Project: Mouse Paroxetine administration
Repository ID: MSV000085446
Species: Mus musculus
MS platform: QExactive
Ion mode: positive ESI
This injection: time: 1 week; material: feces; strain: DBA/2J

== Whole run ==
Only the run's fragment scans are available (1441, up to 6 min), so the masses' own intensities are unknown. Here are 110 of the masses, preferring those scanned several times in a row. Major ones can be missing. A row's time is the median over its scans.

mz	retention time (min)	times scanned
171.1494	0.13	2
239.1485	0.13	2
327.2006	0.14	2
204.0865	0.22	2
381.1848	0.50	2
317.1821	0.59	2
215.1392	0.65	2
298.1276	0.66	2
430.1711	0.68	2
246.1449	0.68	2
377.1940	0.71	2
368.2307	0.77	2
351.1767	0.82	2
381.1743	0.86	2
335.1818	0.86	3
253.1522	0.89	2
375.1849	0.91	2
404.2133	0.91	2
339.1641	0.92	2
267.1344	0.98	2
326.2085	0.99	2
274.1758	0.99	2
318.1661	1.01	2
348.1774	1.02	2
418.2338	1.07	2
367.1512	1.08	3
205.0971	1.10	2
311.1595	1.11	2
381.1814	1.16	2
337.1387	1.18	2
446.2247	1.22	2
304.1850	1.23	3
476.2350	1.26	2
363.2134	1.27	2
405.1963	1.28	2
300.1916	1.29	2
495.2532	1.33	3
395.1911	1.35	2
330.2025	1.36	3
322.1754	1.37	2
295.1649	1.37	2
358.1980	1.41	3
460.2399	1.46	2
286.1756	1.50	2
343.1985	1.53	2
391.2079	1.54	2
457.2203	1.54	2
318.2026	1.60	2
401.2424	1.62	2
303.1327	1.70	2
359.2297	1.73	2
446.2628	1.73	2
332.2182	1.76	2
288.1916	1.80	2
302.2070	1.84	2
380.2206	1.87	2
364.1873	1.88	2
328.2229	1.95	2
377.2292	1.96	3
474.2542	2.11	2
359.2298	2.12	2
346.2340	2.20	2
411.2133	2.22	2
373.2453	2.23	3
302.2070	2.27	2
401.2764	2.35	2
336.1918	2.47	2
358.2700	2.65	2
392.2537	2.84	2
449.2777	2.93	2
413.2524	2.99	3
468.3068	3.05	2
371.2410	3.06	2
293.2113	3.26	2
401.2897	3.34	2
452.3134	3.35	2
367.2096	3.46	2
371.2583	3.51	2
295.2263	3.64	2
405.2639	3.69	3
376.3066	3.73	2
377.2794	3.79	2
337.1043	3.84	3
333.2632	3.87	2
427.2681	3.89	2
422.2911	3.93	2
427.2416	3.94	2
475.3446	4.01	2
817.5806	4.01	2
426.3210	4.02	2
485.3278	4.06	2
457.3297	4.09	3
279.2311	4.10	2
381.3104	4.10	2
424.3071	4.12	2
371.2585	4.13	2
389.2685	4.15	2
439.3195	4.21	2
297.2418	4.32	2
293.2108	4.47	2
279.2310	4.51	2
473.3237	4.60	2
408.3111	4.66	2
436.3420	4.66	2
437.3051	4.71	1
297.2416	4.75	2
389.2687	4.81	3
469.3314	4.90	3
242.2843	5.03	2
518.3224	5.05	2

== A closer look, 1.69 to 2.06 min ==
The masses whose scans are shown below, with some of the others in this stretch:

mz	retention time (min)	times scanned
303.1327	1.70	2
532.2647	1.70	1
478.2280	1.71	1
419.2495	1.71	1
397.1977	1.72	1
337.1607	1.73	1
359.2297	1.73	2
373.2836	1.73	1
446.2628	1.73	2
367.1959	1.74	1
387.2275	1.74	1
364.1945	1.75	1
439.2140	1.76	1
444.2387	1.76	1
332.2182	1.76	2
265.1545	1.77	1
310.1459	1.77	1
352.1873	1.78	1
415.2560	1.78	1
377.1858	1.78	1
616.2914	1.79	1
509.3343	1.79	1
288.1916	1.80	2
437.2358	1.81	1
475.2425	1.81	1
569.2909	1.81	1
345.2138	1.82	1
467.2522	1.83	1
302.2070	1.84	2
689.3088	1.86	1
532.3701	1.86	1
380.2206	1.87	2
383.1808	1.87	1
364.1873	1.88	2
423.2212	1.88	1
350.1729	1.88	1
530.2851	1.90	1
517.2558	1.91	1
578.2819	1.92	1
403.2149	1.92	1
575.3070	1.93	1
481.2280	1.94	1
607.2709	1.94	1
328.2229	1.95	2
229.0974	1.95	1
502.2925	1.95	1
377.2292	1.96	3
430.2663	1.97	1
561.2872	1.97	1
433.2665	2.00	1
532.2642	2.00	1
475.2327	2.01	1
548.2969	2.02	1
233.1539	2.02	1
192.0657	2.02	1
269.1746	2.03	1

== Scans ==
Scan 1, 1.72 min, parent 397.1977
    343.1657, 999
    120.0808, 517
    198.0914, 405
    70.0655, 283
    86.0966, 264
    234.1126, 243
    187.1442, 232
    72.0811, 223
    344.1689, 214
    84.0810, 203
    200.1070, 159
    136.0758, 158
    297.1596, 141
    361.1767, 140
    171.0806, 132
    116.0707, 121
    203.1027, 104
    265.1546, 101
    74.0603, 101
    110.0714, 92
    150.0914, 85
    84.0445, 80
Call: Ion C19H29N2O7+, likely [M+H]+ of C19H28N2O7; structure open. A better scan would help confirm this. Estimated probability 0.81.
Fragment ions:
- 361.1767: C19H25N2O5+ (2 H2O lost)
- 343.1657: C19H23N2O4+ (3 H2O lost)
- 297.1596: C18H21N2O2+
- 265.1546: C14H21N2O3+
- 234.1126: C13H16NO3+
- 203.1027: C8H15N2O4+
- 200.1070: C13H14NO+
- 198.0914: C13H12NO+
- 187.1442: C9H19N2O2+
- 171.0806: C12H11O+
- 150.0914: C9H12NO+
- 136.0758: C8H10NO+
- 116.0707: C5H10NO2+
- 86.0966: C5H12N+
- 84.0810: C5H10N+
- 84.0445: C4H6NO+
- 74.0603: C3H8NO+
- 72.0811: C4H10N+
- 70.0655: C4H8N+

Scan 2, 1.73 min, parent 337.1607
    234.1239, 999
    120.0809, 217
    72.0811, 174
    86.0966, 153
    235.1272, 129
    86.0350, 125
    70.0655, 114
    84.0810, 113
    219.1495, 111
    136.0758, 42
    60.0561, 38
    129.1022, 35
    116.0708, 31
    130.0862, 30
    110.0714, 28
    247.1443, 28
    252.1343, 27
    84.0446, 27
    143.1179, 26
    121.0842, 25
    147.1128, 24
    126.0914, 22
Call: Likely metal adduct ion. Estimated probability 0.54.

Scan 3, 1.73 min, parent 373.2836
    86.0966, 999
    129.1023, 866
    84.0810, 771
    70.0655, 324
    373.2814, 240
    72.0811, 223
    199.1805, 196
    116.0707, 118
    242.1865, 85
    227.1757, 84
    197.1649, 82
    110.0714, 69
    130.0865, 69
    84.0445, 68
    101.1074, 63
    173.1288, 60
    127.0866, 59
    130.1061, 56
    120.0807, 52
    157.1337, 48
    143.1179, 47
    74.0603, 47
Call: Small ions: 173.1288 C8H17N2O2+, 130.0865 C6H12NO2+, 129.1023 C6H13N2O+, 127.0866 C6H11N2O+, 116.0707 C5H10NO2+, 110.0714 C5H8N3+, 101.1074 C5H13N2+, 86.0966 C5H12N+, 84.0810 C5H10N+, 84.0445 C4H6NO+, 72.0811 C4H10N+, 70.0655 C4H8N+. Commonly read as 86.0966 (leucine or isoleucine immonium), 84.0810 (lysine or pipecolate immonium), 70.0655 (proline immonium), though other structures fit. Formula candidates: C23H37N2O2+, score 0.15. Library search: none.

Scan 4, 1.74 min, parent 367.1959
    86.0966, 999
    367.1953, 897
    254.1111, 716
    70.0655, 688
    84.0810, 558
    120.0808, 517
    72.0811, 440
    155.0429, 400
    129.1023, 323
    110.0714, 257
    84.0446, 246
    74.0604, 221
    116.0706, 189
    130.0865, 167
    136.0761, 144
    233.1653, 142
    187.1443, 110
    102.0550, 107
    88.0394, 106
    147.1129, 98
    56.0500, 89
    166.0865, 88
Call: Ion C15H28N4NaO5+, likely [M+Na]+ of C15H28N4O5; structure open. Estimated probability 0.73.
Fragment ions:
- 367.1953: C15H28N4NaO5+ (precursor)
- 254.1111: C9H17N3NaO4+
- 233.1653: C14H21N2O+
- 187.1443: C9H19N2O2+
- 166.0865: C9H12NO2+
- 155.0429: C4H8N2NaO3+
- 147.1129: C6H15N2O2+
- 136.0761: C8H10NO+
- 130.0865: C6H12NO2+
- 129.1023: C6H13N2O+
- 116.0706: C5H10NO2+
- 110.0714: C5H8N3+
- 102.0550: C4H8NO2+
- 88.0394: C3H6NO2+
- 86.0966: C5H12N+
- 84.0810: C5H10N+
- 84.0446: C4H6NO+
- 74.0604: C3H8NO+
- 72.0811: C4H10N+
- 70.0655: C4H8N+
- 56.0500: C3H6N+

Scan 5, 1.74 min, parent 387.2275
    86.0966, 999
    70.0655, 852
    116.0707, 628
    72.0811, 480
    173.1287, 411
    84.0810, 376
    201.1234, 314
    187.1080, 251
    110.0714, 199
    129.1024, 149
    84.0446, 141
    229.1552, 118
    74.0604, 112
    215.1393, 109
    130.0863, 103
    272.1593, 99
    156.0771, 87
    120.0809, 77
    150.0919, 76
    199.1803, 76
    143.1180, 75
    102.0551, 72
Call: Formula candidates: C22H31N2O4+, score 0.54. The first would be C22H30N2O4 as [M+H]+. If C22H31N2O4+: fragment formulas: 229.1552 C11H21N2O3+, 215.1393 C10H19N2O3+, 201.1234 C9H17N2O3+, 199.1803 C11H23N2O+, 187.1080 C8H15N2O3+, 173.1287 C8H17N2O2+, 150.0919 C9H12NO+, 143.1180 C7H15N2O+, 130.0863 C6H12NO2+, 129.1024 C6H13N2O+, 116.0707 C5H10NO2+, 102.0551 C4H8NO2+, 86.0966 C5H12N+, 84.0810 C5H10N+, 84.0446 C4H6NO+, 74.0604 C3H8NO+, 72.0811 C4H10N+, 70.0655 C4H8N+. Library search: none.

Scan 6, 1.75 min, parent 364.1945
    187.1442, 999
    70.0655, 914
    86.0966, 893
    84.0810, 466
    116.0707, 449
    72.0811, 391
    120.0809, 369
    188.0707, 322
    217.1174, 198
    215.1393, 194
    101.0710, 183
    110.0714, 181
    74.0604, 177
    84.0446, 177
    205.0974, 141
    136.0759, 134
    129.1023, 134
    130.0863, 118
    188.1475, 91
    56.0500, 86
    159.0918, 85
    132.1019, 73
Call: Small ions: 159.0918 C10H11N2+, 136.0759 C8H10NO+, 130.0863 C6H12NO2+, 129.1023 C6H13N2O+, 116.0707 C5H10NO2+, 110.0714 C5H8N3+, 101.0710 C4H9N2O+, 86.0966 C5H12N+, 84.0810 C5H10N+, 84.0446 C4H6NO+, 74.0604 C3H8NO+, 72.0811 C4H10N+, 70.0655 C4H8N+, 56.0500 C3H6N+. Commonly read as 110.0714 (histidine immonium), 86.0966 (leucine or isoleucine immonium), 84.0810 (lysine or pipecolate immonium), though other structures fit. Formula: undetermined. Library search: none.

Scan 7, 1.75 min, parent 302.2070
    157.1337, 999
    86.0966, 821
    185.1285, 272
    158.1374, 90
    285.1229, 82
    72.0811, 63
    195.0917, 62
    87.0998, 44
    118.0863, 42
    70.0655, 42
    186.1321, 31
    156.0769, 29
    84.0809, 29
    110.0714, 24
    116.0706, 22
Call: [M+H]+ of C14H27N3O4; a weak lead is Ala-Ile-Val, CCC(C)C(NC(=O)C(C)N)C(=O)NC(C(=O)O)C(C)C or something close to it. Estimated probability 0.58.
Fragment ions:
- 185.1285: C9H17N2O2+
- 157.1337: C8H17N2O+
- 118.0863: C5H12NO2+
- 86.0966: C5H12N+
- 72.0811: C4H10N+
- 70.0655: C4H8N+

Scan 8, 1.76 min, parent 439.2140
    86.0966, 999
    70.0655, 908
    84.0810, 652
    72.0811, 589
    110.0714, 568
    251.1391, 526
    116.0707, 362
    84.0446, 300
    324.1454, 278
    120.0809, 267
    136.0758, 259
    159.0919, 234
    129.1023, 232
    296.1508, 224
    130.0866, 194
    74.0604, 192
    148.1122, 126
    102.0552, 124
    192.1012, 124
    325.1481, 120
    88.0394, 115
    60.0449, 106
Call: Best ion formula, uncertain: C18H32N4NaO7+. This ion alone may not settle the call. Estimated probability 0.59.
Fragment ions:
- 324.1454: C16H22NO6+
- 296.1508: C15H22NO5+
- 251.1391: C13H19N2O3+
- 192.1012: C11H14NO2+
- 159.0919: C10H11N2+
- 148.1122: C10H14N+
- 136.0758: C8H10NO+
- 130.0866: C6H12NO2+
- 129.1023: C6H13N2O+
- 116.0707: C5H10NO2+
- 110.0714: C5H8N3+
- 102.0552: C4H8NO2+
- 88.0394: C3H6NO2+
- 86.0966: C5H12N+
- 84.0810: C5H10N+
- 84.0446: C4H6NO+
- 74.0604: C3H8NO+
- 72.0811: C4H10N+
- 70.0655: C4H8N+
- 60.0449: C2H6NO+

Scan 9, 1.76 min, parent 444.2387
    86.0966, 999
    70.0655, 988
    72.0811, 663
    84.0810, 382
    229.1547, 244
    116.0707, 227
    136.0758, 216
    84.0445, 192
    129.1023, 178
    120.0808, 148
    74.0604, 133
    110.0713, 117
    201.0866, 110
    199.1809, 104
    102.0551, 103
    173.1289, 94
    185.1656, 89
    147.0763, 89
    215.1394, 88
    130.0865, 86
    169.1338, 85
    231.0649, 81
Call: Small ions: 169.1338 C9H17N2O+, 147.0763 C5H11N2O3+, 136.0758 C8H10NO+, 130.0865 C6H12NO2+, 129.1023 C6H13N2O+, 116.0707 C5H10NO2+, 110.0713 C5H8N3+, 102.0551 C4H8NO2+, 86.0966 C5H12N+, 84.0810 C5H10N+, 84.0445 C4H6NO+, 74.0604 C3H8NO+, 72.0811 C4H10N+, 70.0655 C4H8N+. Commonly read as 136.0758 (tyrosine immonium), 86.0966 (leucine or isoleucine immonium), 84.0810 (lysine or pipecolate immonium), though other structures fit. Formula: undetermined. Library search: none.

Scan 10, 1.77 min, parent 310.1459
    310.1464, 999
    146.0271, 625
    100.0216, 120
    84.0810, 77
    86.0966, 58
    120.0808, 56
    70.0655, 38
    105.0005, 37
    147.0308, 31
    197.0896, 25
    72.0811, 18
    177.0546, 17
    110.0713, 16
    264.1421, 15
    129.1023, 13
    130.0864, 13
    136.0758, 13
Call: Formula candidates: C16H24NO3S+, score 0.66. The first would be C16H23NO3S as [M+H]+. If C16H24NO3S+: peaks explained: 146.0271 C5H8NO2S+, 105.0005 C3H5O2S+, 100.0216 C4H6NS+, 86.0966 C5H12N+, 84.0810 C5H10N+, 70.0655 C4H8N+. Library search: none.

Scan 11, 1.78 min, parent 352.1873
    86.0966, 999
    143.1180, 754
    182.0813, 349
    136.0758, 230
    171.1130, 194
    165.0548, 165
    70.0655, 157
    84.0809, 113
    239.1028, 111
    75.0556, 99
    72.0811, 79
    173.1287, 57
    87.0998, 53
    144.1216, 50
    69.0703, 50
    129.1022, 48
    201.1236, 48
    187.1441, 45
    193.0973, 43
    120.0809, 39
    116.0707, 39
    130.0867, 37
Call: Ion C17H26N3O5+, likely [M+H]+ of C17H25N3O5; structure open. Estimated probability 1.00.
Candidates for C17H25N3O5 [M+H]+, with the chance of each:
- Gly-Leu-Tyr, CC(C)CC(NC(=O)CN)C(=O)NC(Cc1ccc(O)cc1)C(=O)O (7%)
- Gly-Ile-Tyr, CCC(C)C(NC(=O)CN)C(=O)NC(Cc1ccc(O)cc1)C(=O)O (6%)
- Ile-Gly-Tyr, CCC(C)C(N)C(=O)NCC(=O)NC(Cc1ccc(O)cc1)C(=O)O (6%)
- Leu-Gly-Tyr, CC(C)CC(N)C(=O)NCC(=O)NC(Cc1ccc(O)cc1)C(=O)O (5%)
- something else (76%)
Fragment ions:
- 239.1028: C11H15N2O4+
- 201.1236: C9H17N2O3+
- 193.0973: C10H13N2O2+
- 187.1441: C9H19N2O2+
- 182.0813: C9H12NO3+
- 173.1287: C8H17N2O2+
- 171.1130: C8H15N2O2+
- 165.0548: C9H9O3+
- 143.1180: C7H15N2O+
- 136.0758: C8H10NO+
- 129.1022: C6H13N2O+
- 86.0966: C5H12N+
- 84.0809: C5H10N+
- 75.0556: C2H7N2O+
- 72.0811: C4H10N+
- 70.0655: C4H8N+
- 69.0703: C5H9+

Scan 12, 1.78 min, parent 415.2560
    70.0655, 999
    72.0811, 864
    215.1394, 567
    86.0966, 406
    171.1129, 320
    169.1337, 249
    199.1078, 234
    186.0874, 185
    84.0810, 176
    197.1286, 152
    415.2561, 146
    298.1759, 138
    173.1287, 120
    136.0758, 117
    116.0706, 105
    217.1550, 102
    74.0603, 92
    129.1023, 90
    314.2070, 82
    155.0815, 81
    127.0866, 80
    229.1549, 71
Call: Ion C19H35N4O6+, likely [M+H]+ of C19H34N4O6; structure open. A better scan would help confirm this. Estimated probability 0.84.
Fragment ions:
- 415.2561: C19H35N4O6+ (precursor)
- 314.2070: C15H28N3O4+
- 298.1759: C14H24N3O4+
- 229.1549: C11H21N2O3+
- 217.1550: C10H21N2O3+
- 215.1394: C10H19N2O3+
- 199.1078: C9H15N2O3+
- 197.1286: C10H17N2O2+
- 186.0874: C7H12N3O3+
- 173.1287: C8H17N2O2+
- 171.1129: C8H15N2O2+
- 169.1337: C9H17N2O+
- 155.0815: C7H11N2O2+
- 136.0758: C8H10NO+
- 129.1023: C6H13N2O+
- 127.0866: C6H11N2O+
- 116.0706: C5H10NO2+
- 86.0966: C5H12N+
- 84.0810: C5H10N+
- 74.0603: C3H8NO+
- 72.0811: C4H10N+
- 70.0655: C4H8N+

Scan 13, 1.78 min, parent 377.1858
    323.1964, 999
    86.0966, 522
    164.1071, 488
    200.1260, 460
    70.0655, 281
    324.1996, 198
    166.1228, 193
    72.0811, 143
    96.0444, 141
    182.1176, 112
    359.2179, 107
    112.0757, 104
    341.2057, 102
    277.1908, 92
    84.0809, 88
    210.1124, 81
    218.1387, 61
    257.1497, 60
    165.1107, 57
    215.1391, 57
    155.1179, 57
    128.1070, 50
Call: Ion C15H29N4O5S+, likely [M+H]+ of C15H28N4O5S; structure open. A better scan would help confirm this. Estimated probability 0.80.
Fragment ions:
- 257.1497: C12H21N2O4+
- 218.1387: C10H20NO4+
- 215.1391: C10H19N2O3+
- 210.1124: C11H16NO3+
- 182.1176: C10H16NO2+
- 166.1228: C10H16NO+
- 164.1071: C10H14NO+
- 155.1179: C8H15N2O+
- 128.1070: C7H14NO+
- 112.0757: C6H10NO+
- 96.0444: C5H6NO+
- 86.0966: C5H12N+
- 84.0809: C5H10N+
- 72.0811: C4H10N+
- 70.0655: C4H8N+

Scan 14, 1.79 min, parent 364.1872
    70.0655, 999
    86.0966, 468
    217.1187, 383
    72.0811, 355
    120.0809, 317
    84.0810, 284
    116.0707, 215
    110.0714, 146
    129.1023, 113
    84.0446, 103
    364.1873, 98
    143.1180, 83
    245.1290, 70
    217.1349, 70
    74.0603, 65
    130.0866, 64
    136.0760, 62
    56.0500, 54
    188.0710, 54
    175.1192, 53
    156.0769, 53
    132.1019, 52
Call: [M+H]+ of C18H25N3O5; a weak lead is Thr-Pro-Phe, CC(O)C(N)C(=O)N1CCCC1C(=O)NC(Cc1ccccc1)C(=O)O or something close to it. A better scan would help confirm this. Estimated probability 0.66.
Fragment ions:
- 364.1873: C18H26N3O5+ (precursor)
- 245.1290: C14H17N2O2+
- 217.1187: C9H17N2O4+
- 188.0710: C11H10NO2+
- 156.0769: C6H10N3O2+
- 143.1180: C7H15N2O+
- 136.0760: C8H10NO+
- 132.1019: C6H14NO2+
- 130.0866: C6H12NO2+
- 129.1023: C6H13N2O+
- 116.0707: C5H10NO2+
- 110.0714: C5H8N3+
- 86.0966: C5H12N+
- 84.0810: C5H10N+
- 84.0446: C4H6NO+
- 74.0603: C3H8NO+
- 72.0811: C4H10N+
- 70.0655: C4H8N+
- 56.0500: C3H6N+

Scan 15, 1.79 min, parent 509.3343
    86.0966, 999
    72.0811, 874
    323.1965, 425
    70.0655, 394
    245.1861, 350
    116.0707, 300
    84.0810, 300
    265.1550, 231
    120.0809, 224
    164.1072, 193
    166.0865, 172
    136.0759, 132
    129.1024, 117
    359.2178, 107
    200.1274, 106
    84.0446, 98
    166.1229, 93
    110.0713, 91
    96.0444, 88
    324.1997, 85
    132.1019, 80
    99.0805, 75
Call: Best ion formula, uncertain: C26H45N4O6+. Estimated probability 0.70.
Fragment ions:
- 359.2178: C17H31N2O6+
- 323.1965: C17H27N2O4+
- 265.1550: C14H21N2O3+
- 245.1861: C12H25N2O3+
- 200.1274: C10H18NO3+
- 166.1229: C10H16NO+
- 166.0865: C9H12NO2+
- 164.1072: C10H14NO+
- 136.0759: C8H10NO+
- 132.1019: C6H14NO2+
- 129.1024: C6H13N2O+
- 116.0707: C5H10NO2+
- 110.0713: C5H8N3+
- 99.0805: C6H11O+
- 96.0444: C5H6NO+
- 86.0966: C5H12N+
- 84.0810: C5H10N+
- 84.0446: C4H6NO+
- 72.0811: C4H10N+
- 70.0655: C4H8N+

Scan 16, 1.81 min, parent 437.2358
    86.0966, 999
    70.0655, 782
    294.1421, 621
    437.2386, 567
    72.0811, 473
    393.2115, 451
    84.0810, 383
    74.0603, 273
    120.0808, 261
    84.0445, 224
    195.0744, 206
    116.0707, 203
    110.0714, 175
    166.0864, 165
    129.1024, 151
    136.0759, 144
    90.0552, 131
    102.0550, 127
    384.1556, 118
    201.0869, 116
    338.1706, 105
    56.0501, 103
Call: Best ion formula, uncertain: C19H34N4NaO6+. This ion alone may not settle the call. Estimated probability 0.69.
Fragment ions:
- 437.2386: C19H34N4NaO6+ (precursor)
- 294.1421: C12H21N3NaO4+
- 201.0869: C8H13N2O4+
- 195.0744: C7H12N2NaO3+
- 166.0864: C9H12NO2+
- 136.0759: C8H10NO+
- 129.1024: C6H13N2O+
- 116.0707: C5H10NO2+
- 110.0714: C5H8N3+
- 102.0550: C4H8NO2+
- 90.0552: C3H8NO2+
- 86.0966: C5H12N+
- 84.0810: C5H10N+
- 84.0445: C4H6NO+
- 74.0603: C3H8NO+
- 72.0811: C4H10N+
- 70.0655: C4H8N+
- 56.0501: C3H6N+

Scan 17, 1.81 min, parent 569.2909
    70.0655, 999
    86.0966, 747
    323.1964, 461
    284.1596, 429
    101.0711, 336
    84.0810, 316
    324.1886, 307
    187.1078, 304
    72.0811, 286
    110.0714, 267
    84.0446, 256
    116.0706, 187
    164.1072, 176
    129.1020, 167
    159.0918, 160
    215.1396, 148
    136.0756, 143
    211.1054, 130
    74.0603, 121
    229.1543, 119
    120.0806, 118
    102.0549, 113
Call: Best ion formula, uncertain: C25H41N6O9+. This ion alone may not settle the call. Estimated probability 0.56.
Fragment ions:
- 324.1886: C11H26N5O6+
- 323.1964: C17H27N2O4+
- 284.1596: C13H22N3O4+
- 229.1543: C11H21N2O3+
- 215.1396: C10H19N2O3+
- 187.1078: C8H15N2O3+
- 164.1072: C10H14NO+
- 159.0918: C10H11N2+
- 136.0756: C8H10NO+
- 129.1020: C6H13N2O+
- 116.0706: C5H10NO2+
- 110.0714: C5H8N3+
- 102.0549: C4H8NO2+
- 101.0711: C4H9N2O+
- 86.0966: C5H12N+
- 84.0810: C5H10N+
- 84.0446: C4H6NO+
- 74.0603: C3H8NO+
- 72.0811: C4H10N+
- 70.0655: C4H8N+

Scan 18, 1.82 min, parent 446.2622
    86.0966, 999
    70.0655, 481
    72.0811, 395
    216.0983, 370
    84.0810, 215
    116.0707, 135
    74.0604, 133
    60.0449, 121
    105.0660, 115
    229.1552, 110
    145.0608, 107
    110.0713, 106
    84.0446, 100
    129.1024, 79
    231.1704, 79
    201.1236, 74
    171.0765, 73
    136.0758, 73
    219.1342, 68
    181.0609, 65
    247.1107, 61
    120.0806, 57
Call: Best ion formula, uncertain: C19H36N5O7+. Estimated probability 0.84.
Fragment ions:
- 231.1704: C11H23N2O3+
- 229.1552: C11H21N2O3+
- 219.1342: C9H19N2O4+
- 216.0983: C8H14N3O4+
- 201.1236: C9H17N2O3+
- 181.0609: C8H9N2O3+
- 171.0765: C7H11N2O3+
- 145.0608: C5H9N2O3+
- 136.0758: C8H10NO+
- 129.1024: C6H13N2O+
- 116.0707: C5H10NO2+
- 110.0713: C5H8N3+
- 105.0660: C3H9N2O2+
- 86.0966: C5H12N+
- 84.0810: C5H10N+
- 84.0446: C4H6NO+
- 74.0604: C3H8NO+
- 72.0811: C4H10N+
- 70.0655: C4H8N+
- 60.0449: C2H6NO+

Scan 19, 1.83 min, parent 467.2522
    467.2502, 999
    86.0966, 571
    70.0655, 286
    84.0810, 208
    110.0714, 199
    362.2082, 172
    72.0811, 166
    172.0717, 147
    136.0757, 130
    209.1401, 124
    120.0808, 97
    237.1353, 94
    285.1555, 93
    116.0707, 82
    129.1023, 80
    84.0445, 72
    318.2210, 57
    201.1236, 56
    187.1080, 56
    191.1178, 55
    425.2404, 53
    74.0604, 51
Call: Best ion formula, uncertain: C22H35N4O7+. A better scan would help confirm this. Estimated probability 0.66.
Fragment ions:
- 467.2502: C22H35N4O7+ (precursor)
- 425.2404: C20H33N4O6+ (C2H2O lost)
- 362.2082: C19H28N3O4+
- 285.1555: C12H21N4O4+
- 237.1353: C11H17N4O2+
- 209.1401: C10H17N4O+
- 201.1236: C9H17N2O3+
- 191.1178: C11H15N2O+
- 187.1080: C8H15N2O3+
- 172.0717: C6H10N3O3+
- 136.0757: C8H10NO+
- 129.1023: C6H13N2O+
- 116.0707: C5H10NO2+
- 110.0714: C5H8N3+
- 86.0966: C5H12N+
- 84.0810: C5H10N+
- 84.0445: C4H6NO+
- 74.0604: C3H8NO+
- 72.0811: C4H10N+
- 70.0655: C4H8N+

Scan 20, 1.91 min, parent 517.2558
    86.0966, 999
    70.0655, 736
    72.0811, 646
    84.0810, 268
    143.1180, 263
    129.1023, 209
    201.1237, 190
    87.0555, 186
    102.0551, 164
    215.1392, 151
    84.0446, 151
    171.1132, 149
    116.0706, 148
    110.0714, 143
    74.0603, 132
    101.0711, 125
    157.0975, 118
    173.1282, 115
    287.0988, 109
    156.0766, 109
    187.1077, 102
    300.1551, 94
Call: Small ions: 171.1132 C8H15N2O2+, 157.0975 C7H13N2O2+, 156.0766 C6H10N3O2+, 143.1180 C7H15N2O+, 129.1023 C6H13N2O+, 116.0706 C5H10NO2+, 110.0714 C5H8N3+, 102.0551 C4H8NO2+, 101.0711 C4H9N2O+, 87.0555 C3H7N2O+, 86.0966 C5H12N+, 84.0810 C5H10N+, 84.0446 C4H6NO+, 74.0603 C3H8NO+, 72.0811 C4H10N+, 70.0655 C4H8N+. Commonly read as 86.0966 (leucine or isoleucine immonium), 84.0810 (lysine or pipecolate immonium), 84.0446 (glutamate or glutamine fragment), though other structures fit. Formula candidates: C27H37N2O8+, score 0.09. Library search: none.

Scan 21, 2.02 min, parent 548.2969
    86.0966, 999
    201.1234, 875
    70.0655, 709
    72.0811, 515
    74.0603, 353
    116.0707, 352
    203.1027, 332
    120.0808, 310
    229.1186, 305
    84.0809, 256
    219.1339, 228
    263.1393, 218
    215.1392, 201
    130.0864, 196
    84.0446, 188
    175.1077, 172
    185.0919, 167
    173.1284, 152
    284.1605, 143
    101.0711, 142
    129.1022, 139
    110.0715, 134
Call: Small ions: 130.0864 C6H12NO2+, 116.0707 C5H10NO2+, 101.0711 C4H9N2O+, 86.0966 C5H12N+, 84.0809 C5H10N+, 84.0446 C4H6NO+, 74.0603 C3H8NO+, 72.0811 C4H10N+, 70.0655 C4H8N+. Commonly read as 86.0966 (leucine or isoleucine immonium), 84.0809 (lysine or pipecolate immonium), 84.0446 (glutamate or glutamine fragment), though other structures fit. Formula candidates: C28H42N3O8+, score 0.20. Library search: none.

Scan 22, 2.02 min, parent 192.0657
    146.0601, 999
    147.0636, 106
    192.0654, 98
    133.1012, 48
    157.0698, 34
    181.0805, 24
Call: Tentatively 5-hydroxyindole-3-acetic acid, O=C(O)Cc1c[nH]c2ccc(O)cc12 (C10H9NO3, [M+H]+). Estimated probability 0.56. Class: Indoles and derivatives.
Candidates for C10H9NO3 [M+H]+, with the chance of each:
- 5-hydroxyindole-3-acetic acid, O=C(O)Cc1c[nH]c2ccc(O)cc12 (56%)
- (2-oxo-2,3-dihydro-1H-indol-3-yl)acetic acid, O=C(O)CC1C(O)=Nc2ccccc21 (7%)
- something else (37%)
Fragment ions:
- 192.0654: C10H10NO3+ (precursor)
- 146.0601: C9H8NO+ (CH2O2 lost)

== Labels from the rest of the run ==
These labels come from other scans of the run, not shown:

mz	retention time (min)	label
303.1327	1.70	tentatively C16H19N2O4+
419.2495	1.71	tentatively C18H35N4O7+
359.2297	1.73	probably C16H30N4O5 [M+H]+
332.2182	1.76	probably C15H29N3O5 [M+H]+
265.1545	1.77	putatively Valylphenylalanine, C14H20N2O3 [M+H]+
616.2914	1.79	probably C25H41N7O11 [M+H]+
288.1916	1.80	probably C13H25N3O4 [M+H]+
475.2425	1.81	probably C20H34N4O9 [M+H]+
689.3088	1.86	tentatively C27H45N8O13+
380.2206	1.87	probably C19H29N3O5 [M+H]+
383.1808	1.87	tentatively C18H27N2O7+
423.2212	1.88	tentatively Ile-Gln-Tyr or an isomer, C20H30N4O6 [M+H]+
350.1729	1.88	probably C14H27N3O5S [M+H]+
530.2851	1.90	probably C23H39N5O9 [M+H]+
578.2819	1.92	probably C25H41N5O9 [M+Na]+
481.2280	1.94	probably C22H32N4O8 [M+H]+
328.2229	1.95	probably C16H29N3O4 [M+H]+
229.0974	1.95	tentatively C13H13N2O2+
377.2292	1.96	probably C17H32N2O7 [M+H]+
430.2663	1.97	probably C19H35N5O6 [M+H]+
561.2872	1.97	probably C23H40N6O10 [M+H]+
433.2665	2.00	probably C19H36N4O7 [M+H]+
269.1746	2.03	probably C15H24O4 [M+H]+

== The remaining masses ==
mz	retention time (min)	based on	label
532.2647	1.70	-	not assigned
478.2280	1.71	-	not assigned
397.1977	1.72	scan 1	probably C19H28N2O7 [M+H]+
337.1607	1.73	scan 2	probably a metal adduct ion
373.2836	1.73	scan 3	not assigned
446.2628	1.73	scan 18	tentatively C19H36N5O7+
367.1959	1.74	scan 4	probably C15H28N4O5 [M+Na]+
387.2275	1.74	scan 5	not assigned
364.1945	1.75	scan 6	not assigned
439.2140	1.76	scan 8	tentatively C18H32N4NaO7+
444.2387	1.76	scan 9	not assigned
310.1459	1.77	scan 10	not assigned
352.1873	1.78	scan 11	probably C17H25N3O5 [M+H]+
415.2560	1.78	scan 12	probably C19H34N4O6 [M+H]+
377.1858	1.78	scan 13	probably C15H28N4O5S [M+H]+
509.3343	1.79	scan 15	tentatively C26H45N4O6+
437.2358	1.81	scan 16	tentatively C19H34N4NaO6+
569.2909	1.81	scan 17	tentatively C25H41N6O9+
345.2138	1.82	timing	probably [M+H]+ of the molecule that gives 367.1959 (C15H28N4O5)
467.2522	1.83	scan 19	tentatively C22H35N4O7+
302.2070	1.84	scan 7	tentatively Ala-Ile-Val or an isomer, C14H27N3O4 [M+H]+
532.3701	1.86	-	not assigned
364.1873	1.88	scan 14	tentatively Thr-Pro-Phe or an isomer, C18H25N3O5 [M+H]+
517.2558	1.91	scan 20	not assigned
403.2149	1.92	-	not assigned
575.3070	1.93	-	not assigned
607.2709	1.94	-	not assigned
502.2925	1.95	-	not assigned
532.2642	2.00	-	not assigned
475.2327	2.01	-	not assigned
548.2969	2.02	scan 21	not assigned
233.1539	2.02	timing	probably [M+H-2H2O]+ of the molecule that gives 269.1746 (C15H24O4)
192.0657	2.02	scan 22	tentatively 5-hydroxyindole-3-acetic acid, C10H9NO3 [M+H]+

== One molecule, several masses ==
- At 1.74 min, 2 masses probably come from one molecule, C15H28N4O5: 367.1959 [M+Na]+ and 345.2138 [M+H]+.
- At 2.03 min, 2 masses probably come from one molecule, C15H24O4: 269.1746 [M+H]+ and 233.1539 [M+H-2H2O]+.